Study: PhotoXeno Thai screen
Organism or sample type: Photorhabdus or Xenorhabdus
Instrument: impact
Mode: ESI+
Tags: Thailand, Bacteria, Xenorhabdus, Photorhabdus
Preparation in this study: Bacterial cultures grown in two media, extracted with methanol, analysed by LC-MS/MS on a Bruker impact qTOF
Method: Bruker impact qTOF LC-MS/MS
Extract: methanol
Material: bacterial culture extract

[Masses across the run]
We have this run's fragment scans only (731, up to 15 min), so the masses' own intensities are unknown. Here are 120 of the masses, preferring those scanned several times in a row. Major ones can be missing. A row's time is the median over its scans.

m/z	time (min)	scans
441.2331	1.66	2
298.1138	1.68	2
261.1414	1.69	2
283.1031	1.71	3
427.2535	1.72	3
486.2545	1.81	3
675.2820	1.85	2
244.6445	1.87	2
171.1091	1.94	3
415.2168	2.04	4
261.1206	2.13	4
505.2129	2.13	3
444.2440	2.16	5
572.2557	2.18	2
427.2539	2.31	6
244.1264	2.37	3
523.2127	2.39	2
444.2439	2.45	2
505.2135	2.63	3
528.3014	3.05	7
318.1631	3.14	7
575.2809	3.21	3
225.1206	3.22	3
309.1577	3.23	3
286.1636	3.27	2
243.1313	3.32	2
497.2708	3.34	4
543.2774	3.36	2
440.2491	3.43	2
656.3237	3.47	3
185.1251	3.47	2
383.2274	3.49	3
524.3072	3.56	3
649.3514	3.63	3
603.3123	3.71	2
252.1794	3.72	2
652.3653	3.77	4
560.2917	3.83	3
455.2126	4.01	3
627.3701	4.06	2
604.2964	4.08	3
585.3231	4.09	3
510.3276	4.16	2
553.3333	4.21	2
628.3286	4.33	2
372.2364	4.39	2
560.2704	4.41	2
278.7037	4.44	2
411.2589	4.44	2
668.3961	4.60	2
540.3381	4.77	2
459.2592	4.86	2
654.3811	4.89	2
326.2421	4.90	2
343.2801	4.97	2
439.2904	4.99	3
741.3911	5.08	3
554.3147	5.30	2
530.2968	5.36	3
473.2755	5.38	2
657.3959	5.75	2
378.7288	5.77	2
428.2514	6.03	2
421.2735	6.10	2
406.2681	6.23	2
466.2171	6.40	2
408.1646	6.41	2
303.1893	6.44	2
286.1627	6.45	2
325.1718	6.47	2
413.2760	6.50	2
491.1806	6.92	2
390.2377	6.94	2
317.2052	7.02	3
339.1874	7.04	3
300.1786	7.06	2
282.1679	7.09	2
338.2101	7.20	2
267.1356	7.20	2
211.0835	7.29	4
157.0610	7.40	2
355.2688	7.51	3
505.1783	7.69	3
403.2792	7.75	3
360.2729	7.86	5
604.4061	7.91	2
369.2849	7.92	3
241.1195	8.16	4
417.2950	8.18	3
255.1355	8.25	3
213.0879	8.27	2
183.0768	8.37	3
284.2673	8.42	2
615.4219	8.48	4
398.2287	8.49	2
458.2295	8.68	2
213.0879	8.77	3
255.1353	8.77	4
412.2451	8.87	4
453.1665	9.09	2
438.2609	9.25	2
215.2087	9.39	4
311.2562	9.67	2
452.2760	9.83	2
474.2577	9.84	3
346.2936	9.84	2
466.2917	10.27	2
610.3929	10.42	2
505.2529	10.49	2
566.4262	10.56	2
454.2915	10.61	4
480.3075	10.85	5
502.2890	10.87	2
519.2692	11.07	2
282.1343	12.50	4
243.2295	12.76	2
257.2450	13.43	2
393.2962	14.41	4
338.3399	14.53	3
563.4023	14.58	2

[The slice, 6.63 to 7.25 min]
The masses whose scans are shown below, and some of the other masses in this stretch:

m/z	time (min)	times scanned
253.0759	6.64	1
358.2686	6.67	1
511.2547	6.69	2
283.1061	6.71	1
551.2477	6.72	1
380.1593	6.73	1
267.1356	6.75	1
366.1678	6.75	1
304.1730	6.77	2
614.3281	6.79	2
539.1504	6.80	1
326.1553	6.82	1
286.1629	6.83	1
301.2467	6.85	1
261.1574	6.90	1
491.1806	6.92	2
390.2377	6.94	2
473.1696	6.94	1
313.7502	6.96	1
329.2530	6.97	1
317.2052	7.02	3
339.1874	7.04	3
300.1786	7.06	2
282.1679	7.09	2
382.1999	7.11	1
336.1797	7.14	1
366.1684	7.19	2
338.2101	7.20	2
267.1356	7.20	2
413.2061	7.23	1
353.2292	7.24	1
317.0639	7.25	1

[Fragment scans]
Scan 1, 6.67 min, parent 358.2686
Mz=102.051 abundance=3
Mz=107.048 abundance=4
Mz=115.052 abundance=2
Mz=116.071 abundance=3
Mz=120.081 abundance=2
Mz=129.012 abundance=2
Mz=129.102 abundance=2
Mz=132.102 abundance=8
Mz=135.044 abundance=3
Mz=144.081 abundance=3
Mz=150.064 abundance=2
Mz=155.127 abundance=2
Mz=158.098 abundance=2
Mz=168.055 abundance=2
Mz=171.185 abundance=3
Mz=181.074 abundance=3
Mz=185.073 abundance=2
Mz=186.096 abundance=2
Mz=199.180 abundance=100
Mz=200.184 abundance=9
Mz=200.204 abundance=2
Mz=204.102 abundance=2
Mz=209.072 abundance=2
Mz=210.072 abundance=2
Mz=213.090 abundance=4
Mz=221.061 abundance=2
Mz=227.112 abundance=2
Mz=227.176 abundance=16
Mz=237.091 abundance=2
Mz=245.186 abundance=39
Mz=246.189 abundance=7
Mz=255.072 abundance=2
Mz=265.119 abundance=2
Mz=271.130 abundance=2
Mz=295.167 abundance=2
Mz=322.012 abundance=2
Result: Ion C18H36N3O4+, likely [M+H]+ of C18H35N3O4; structure open.
Possible structures for C18H35N3O4 [M+H]+ (probability): 0.17 Leu-leu-leu, CC(C)CC(N)C(=O)NC(CC(C)C)C(=O)NC(CC(C)C)C(=O)O | 0.03 Ile-Ile-Ile, CCC(C)C(N)C(=O)NC(C(=O)NC(C(=O)O)C(C)CC)C(C)CC | 0.80 something else
Peaks: 107.048 C7H7O+ | 132.102 C6H14NO2+ | 199.180 C11H23N2O+

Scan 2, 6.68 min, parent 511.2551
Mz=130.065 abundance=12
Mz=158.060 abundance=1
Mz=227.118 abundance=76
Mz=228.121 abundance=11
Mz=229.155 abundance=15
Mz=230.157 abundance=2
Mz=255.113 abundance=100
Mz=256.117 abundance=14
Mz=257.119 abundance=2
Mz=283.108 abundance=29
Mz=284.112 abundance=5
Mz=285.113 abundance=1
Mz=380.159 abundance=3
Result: Ion C27H35N4O6+, likely [M+H]+ of C27H34N4O6; structure open.
Peaks: 130.065 C9H8N+ | 227.118 C14H15N2O+ | 283.108 C16H15N2O3+

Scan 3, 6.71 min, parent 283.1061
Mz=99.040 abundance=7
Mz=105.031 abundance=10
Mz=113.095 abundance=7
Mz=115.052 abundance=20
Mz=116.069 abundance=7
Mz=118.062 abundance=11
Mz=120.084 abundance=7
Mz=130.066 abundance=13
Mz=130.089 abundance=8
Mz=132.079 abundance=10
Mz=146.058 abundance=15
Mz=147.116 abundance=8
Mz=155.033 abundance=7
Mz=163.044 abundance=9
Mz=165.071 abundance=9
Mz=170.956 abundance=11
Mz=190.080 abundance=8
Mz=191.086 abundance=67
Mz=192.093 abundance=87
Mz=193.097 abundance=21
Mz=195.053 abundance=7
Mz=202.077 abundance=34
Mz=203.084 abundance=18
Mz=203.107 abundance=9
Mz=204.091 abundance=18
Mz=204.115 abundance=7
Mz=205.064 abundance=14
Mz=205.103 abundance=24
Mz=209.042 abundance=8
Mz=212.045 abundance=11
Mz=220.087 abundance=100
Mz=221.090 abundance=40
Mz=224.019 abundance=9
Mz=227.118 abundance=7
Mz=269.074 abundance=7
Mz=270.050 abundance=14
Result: Reads as calcium adduct ion (CaC12H21NO4+).

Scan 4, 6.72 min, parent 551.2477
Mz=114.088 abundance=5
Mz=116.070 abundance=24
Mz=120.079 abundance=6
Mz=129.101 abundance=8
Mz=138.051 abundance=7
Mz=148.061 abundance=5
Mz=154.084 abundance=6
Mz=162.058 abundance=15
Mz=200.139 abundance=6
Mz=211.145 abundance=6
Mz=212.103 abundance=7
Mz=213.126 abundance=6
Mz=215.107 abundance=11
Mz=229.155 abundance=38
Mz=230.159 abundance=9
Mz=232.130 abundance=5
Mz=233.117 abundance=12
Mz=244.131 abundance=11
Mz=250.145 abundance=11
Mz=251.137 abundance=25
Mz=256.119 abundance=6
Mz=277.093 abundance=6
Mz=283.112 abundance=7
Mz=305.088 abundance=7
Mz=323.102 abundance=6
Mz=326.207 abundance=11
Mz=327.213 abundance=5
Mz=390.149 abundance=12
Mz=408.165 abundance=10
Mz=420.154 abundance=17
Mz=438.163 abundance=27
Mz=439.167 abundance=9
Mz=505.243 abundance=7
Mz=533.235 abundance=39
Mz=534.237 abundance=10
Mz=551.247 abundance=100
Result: Precursor loses H2O to 533.235, CH2O2 to 505.243. Small ions: 116.070 C5H10NO2+.

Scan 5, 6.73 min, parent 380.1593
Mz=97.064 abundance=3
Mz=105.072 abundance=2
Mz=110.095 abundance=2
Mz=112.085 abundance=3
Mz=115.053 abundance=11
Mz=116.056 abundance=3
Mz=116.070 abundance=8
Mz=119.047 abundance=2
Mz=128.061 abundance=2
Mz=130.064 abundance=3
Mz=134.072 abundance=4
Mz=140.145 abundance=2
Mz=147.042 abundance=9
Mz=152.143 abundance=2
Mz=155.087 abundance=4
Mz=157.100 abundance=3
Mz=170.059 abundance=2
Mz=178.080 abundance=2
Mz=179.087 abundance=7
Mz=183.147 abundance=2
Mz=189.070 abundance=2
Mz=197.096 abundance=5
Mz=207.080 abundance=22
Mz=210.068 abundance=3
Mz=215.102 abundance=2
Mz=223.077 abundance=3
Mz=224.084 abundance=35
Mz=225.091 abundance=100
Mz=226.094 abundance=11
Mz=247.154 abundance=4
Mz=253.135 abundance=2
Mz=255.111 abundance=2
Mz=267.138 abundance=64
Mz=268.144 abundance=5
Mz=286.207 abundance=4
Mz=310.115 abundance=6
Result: Tentative formulas, best first: C21H22N3O4+ 0.32. Small ions: 116.070 C5H10NO2+.

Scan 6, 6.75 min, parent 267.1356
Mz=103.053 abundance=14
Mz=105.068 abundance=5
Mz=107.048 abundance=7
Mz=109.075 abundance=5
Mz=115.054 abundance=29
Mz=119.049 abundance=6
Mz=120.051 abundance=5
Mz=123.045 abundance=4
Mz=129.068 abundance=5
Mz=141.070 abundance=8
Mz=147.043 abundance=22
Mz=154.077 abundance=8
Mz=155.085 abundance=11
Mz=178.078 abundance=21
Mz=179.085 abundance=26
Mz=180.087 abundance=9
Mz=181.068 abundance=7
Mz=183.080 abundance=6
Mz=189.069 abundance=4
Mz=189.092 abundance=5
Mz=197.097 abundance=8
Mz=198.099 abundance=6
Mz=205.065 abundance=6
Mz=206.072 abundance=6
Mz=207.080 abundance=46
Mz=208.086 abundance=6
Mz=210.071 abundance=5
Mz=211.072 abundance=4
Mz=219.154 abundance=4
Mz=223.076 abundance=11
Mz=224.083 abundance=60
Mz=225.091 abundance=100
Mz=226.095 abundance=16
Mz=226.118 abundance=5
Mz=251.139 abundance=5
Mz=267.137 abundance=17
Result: Reads as calcium adduct ion (CaC15H24Na+).

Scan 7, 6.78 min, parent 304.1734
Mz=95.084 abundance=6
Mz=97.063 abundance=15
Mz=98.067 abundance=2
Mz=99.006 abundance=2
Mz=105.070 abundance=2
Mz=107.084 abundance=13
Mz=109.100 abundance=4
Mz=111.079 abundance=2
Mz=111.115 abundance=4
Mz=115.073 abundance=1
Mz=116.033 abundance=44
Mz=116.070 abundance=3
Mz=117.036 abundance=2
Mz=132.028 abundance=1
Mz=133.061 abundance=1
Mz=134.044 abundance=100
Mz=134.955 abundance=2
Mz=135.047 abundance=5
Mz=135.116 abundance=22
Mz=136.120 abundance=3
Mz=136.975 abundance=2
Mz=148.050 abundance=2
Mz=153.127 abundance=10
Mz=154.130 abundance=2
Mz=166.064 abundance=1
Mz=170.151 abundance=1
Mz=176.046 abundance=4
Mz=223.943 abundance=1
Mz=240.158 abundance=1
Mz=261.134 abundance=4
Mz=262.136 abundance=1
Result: Ion C14H26NO6+, likely [M+H]+ of C14H25NO6; structure open.
Possible structures for C14H25NO6 [M+H]+ (probability): 0.15 3-hydroxydecanoyl aspartic acid, CCCCCCCC(O)CC(=O)NC(CC(=O)O)C(=O)O (in silico) | 0.85 something else
Peaks: 95.084 C7H11+ | 97.063 C6H9O+ | 107.084 C8H11+ | 109.100 C8H13+ | 111.115 C8H15+ | 116.033 C4H6NO3+ | 134.044 C4H8NO4+ | 135.116 C10H15+ | 153.127 C10H17O+ | 261.134 C12H21O6+ (C2H5N lost)

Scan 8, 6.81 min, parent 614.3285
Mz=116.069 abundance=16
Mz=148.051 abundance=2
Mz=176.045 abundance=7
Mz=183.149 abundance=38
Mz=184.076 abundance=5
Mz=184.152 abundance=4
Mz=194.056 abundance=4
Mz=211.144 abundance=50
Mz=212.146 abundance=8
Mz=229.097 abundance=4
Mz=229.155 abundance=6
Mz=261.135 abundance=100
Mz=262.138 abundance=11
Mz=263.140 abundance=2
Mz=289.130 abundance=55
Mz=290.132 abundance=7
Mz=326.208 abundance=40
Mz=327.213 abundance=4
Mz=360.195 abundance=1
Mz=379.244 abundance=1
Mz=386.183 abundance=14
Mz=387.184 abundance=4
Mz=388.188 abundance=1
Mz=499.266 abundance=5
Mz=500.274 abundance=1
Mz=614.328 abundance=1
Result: Ion formula probably C30H44N7O7+.
Peaks: 116.069 C5H10NO2+ | 176.045 C8H6N3O2+ | 183.149 C10H19N2O+ | 194.056 C8H8N3O3+ | 211.144 C11H19N2O2+ | 386.183 C19H24N5O4+ | 614.328 C30H44N7O7+ precursor

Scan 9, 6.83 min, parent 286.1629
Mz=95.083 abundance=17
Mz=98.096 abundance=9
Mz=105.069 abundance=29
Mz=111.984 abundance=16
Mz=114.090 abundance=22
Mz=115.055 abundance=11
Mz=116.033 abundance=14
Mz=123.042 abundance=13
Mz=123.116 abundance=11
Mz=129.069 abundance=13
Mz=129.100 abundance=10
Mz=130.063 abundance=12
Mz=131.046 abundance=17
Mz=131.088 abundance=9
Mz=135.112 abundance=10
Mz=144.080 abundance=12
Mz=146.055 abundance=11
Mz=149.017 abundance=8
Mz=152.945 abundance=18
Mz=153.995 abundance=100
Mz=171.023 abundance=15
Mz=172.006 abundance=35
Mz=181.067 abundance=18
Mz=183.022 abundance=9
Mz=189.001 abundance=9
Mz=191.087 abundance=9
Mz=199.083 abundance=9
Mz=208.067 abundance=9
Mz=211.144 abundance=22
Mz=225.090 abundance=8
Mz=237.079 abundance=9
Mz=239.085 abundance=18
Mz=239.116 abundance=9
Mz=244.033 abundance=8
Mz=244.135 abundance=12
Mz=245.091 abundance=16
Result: Ion formula probably C14H24NO5+. Another ion of the same compound would help confirm this. Some main peaks are unassigned, so the spectrum may be mixed.

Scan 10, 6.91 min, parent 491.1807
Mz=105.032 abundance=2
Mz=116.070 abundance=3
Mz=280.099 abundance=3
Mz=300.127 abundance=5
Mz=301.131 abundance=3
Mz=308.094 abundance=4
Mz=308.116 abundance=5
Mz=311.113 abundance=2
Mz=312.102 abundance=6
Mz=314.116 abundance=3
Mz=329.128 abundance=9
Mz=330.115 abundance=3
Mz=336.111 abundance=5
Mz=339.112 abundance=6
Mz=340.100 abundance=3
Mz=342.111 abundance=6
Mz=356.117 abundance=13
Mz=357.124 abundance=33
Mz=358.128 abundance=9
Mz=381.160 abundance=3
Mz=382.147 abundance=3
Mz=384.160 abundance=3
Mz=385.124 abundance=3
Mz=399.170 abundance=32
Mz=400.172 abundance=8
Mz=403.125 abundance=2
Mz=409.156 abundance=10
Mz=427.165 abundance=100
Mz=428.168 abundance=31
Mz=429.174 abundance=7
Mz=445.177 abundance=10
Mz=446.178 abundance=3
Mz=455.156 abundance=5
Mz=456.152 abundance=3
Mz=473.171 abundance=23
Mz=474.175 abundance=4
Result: Tentative formulas, best first: C24H31N2O7S+ 0.33; C27H27N2O7+ 0.32. Precursor loses H2O to 473.171, CH2O2 to 445.177, CH2O2 + H2O to 427.165.

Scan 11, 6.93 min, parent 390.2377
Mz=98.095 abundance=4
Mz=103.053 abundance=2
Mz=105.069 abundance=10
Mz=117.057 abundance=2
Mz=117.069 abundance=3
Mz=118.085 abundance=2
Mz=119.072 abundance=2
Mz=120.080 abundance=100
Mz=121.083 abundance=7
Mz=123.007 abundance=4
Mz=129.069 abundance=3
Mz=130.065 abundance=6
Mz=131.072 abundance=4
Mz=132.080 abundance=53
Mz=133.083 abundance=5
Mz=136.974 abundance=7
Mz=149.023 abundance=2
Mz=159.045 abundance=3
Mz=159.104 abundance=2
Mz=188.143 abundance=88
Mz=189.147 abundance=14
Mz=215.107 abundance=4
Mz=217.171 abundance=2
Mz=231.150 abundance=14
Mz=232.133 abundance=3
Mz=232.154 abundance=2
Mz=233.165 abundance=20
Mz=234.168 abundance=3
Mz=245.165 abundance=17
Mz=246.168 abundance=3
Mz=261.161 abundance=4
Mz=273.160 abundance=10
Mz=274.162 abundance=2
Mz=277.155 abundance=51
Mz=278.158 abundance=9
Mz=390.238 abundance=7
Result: Ion formula probably C21H32N3O4+.
Peaks: 105.069 C8H9+ | 130.065 C9H8N+ | 132.080 C9H10N+ | 188.143 C13H18N+ | 215.107 C14H15O2+ | 231.150 C14H19N2O+ | 233.165 C14H21N2O+ | 245.165 C15H21N2O+ | 273.160 C16H21N2O2+ | 390.238 C21H32N3O4+ precursor

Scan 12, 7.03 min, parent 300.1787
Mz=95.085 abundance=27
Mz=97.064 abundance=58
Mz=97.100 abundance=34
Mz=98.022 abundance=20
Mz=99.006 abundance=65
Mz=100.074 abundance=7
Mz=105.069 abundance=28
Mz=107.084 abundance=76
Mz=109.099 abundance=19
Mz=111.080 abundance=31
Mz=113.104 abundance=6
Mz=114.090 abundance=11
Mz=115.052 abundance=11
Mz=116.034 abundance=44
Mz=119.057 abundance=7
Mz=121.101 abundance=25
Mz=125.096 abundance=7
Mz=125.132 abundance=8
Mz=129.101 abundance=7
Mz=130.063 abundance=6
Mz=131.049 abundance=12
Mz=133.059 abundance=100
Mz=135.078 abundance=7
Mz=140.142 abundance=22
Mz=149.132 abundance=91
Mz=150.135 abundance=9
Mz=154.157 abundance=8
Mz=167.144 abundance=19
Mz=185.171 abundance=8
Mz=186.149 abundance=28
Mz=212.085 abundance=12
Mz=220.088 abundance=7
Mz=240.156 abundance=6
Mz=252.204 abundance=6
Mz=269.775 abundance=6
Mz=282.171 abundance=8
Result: Precursor loses C8H13NO5 to 97.100. Small ions: 167.144 C11H19O+, 154.157 C10H20N+, 149.132 C11H17+, 140.142 C9H18N+, 125.132 C9H17+, 97.100 C7H13+.

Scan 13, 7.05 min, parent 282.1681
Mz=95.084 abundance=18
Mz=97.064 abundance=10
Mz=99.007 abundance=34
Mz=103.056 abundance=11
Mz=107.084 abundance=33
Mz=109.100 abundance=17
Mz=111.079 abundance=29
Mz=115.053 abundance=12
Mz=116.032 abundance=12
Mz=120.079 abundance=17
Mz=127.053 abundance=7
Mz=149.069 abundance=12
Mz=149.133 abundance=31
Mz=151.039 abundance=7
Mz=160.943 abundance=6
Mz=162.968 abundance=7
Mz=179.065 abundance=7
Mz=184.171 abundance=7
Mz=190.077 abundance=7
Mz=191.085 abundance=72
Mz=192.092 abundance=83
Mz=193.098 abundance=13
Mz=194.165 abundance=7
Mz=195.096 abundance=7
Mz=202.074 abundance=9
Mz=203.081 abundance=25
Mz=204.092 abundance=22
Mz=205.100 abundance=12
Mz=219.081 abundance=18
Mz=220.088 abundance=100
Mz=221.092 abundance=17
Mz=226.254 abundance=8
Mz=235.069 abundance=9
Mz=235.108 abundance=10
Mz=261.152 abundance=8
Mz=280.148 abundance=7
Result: Ion formula probably C13H25NNaO4+. Another ion of the same compound would help confirm this.

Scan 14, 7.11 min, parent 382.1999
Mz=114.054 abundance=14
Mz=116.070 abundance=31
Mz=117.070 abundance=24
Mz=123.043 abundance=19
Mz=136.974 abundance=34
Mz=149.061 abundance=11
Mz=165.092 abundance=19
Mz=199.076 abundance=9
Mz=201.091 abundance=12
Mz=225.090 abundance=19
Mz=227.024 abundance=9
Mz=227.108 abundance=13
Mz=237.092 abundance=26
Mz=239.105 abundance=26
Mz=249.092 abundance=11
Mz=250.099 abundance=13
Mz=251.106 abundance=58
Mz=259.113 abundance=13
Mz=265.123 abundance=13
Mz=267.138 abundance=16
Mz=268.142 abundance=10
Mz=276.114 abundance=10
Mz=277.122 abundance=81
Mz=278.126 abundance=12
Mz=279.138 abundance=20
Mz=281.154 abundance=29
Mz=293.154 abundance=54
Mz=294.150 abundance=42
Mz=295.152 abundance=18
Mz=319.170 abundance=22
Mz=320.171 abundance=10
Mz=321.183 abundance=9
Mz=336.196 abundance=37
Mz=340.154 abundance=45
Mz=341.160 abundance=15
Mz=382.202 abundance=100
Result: Tentative formulas, best first: C23H28NO4+ 0.83. If C23H28NO4+: fragment formulas: 340.154 C20H22NO4+, 336.196 C22H26NO2+, 321.183 C22H25O2+, 319.170 C22H23O2+, 294.150 C19H20NO2+, 293.154 C20H21O2+, 281.154 C19H21O2+, 279.138 C19H19O2+, 277.122 C19H17O2+, 267.138 C18H19O2+, 265.123 C18H17O2+, 251.106 C17H15O2+, 249.092 C17H13O2+, 239.105 C16H15O2+, 237.092 C16H13O2+, 227.108 C15H15O2+, 225.090 C15H13O2+, 201.091 C13H13O2+, 199.076 C13H11O2+, 149.061 C9H9O2+, 123.043 C7H7O2+, 117.070 C9H9+, 116.070 C5H10NO2+, 114.054 C5H8NO2+. Precursor loses C3H6 to 340.154, CH2O2 to 336.196.

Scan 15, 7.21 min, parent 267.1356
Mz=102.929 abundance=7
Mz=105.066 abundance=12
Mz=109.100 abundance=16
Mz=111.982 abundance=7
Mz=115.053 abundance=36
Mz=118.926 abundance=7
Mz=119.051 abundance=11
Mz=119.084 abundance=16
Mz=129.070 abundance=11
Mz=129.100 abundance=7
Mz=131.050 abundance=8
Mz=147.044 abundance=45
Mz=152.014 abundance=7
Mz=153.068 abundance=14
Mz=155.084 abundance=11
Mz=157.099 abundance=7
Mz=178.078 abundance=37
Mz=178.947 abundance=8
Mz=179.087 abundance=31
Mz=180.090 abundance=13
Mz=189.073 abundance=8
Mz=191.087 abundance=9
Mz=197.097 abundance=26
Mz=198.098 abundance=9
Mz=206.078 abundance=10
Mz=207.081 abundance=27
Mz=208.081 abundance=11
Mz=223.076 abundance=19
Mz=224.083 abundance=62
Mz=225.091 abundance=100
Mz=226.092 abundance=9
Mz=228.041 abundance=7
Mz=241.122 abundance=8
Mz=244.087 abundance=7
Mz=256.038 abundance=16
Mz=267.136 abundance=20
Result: Reads as calcium adduct ion (CaC9H25NO5+).

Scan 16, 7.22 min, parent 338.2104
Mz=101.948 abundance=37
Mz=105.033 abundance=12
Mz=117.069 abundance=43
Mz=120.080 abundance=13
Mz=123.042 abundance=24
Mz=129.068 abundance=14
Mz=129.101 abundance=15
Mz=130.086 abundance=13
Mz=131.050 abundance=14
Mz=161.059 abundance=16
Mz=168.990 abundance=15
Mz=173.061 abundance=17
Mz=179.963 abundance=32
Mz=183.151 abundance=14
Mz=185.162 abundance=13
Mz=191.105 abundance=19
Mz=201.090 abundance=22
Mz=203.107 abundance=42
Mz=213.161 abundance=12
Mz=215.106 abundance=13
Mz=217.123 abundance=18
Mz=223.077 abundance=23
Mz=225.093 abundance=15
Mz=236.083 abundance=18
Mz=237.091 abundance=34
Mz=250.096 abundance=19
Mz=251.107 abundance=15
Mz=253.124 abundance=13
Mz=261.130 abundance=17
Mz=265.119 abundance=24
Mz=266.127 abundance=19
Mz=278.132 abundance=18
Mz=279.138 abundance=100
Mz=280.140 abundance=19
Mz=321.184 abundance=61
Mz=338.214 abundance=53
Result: Tentative formulas, best first: C22H28NO2+ 0.81. The first would be C22H27NO2 as [M+H]+. If C22H28NO2+: assigned product ions: 321.184 C22H25O2+, 279.138 C19H19O2+, 265.119 C18H17O2+, 251.107 C17H15O2+, 237.091 C16H13O2+, 217.123 C14H17O2+, 215.106 C14H15O2+, 213.161 C16H21+, 203.107 C13H15O2+, 201.090 C13H13O2+, 191.105 C12H15O2+, 161.059 C10H9O2+, 131.050 C9H7O+, 130.086 C6H12NO2+, 129.068 C10H9+, 123.042 C7H7O2+, 117.069 C9H9+, 105.033 C7H5O+. Precursor loses NH3 to 321.184, C3H9N to 279.138.

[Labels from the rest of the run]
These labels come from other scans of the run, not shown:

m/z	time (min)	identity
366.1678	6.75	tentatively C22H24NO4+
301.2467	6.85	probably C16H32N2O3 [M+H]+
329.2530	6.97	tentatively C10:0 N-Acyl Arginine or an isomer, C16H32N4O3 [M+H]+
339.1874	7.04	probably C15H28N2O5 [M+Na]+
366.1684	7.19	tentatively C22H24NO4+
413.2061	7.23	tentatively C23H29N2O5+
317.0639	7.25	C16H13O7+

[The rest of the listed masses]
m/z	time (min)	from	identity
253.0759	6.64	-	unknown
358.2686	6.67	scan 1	probably C18H35N3O4 [M+H]+
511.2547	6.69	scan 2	probably C27H34N4O6 [M+H]+
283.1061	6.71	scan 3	probably a calcium adduct ion
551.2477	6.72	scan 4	unknown
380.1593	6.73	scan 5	unknown
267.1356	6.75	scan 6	probably a calcium adduct ion
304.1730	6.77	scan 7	probably C14H25NO6 [M+H]+
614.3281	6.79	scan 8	tentatively C30H44N7O7+
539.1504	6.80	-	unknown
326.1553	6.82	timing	probably [M+Na]+ of the molecule that gives 304.1730 (C14H25NO6)
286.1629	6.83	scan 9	tentatively C14H24NO5+ (the spectrum may be mixed)
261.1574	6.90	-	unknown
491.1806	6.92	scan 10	unknown
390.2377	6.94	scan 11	tentatively C21H32N3O4+
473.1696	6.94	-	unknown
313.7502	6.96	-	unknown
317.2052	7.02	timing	probably [M+H]+ of the molecule that gives 339.1874 (C15H28N2O5)
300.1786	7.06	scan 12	unknown
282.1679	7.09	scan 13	tentatively C13H25NNaO4+
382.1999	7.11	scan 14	unknown
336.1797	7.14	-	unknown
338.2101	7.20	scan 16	unknown
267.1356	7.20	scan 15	probably a calcium adduct ion
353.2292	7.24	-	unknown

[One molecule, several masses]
- At 6.77 min, 2 masses probably come from one molecule, C14H25NO6: 304.1730 [M+H]+ and 326.1553 [M+Na]+.
- At 7.04 min, 2 masses probably come from one molecule, C15H28N2O5: 339.1874 [M+Na]+ and 317.2052 [M+H]+.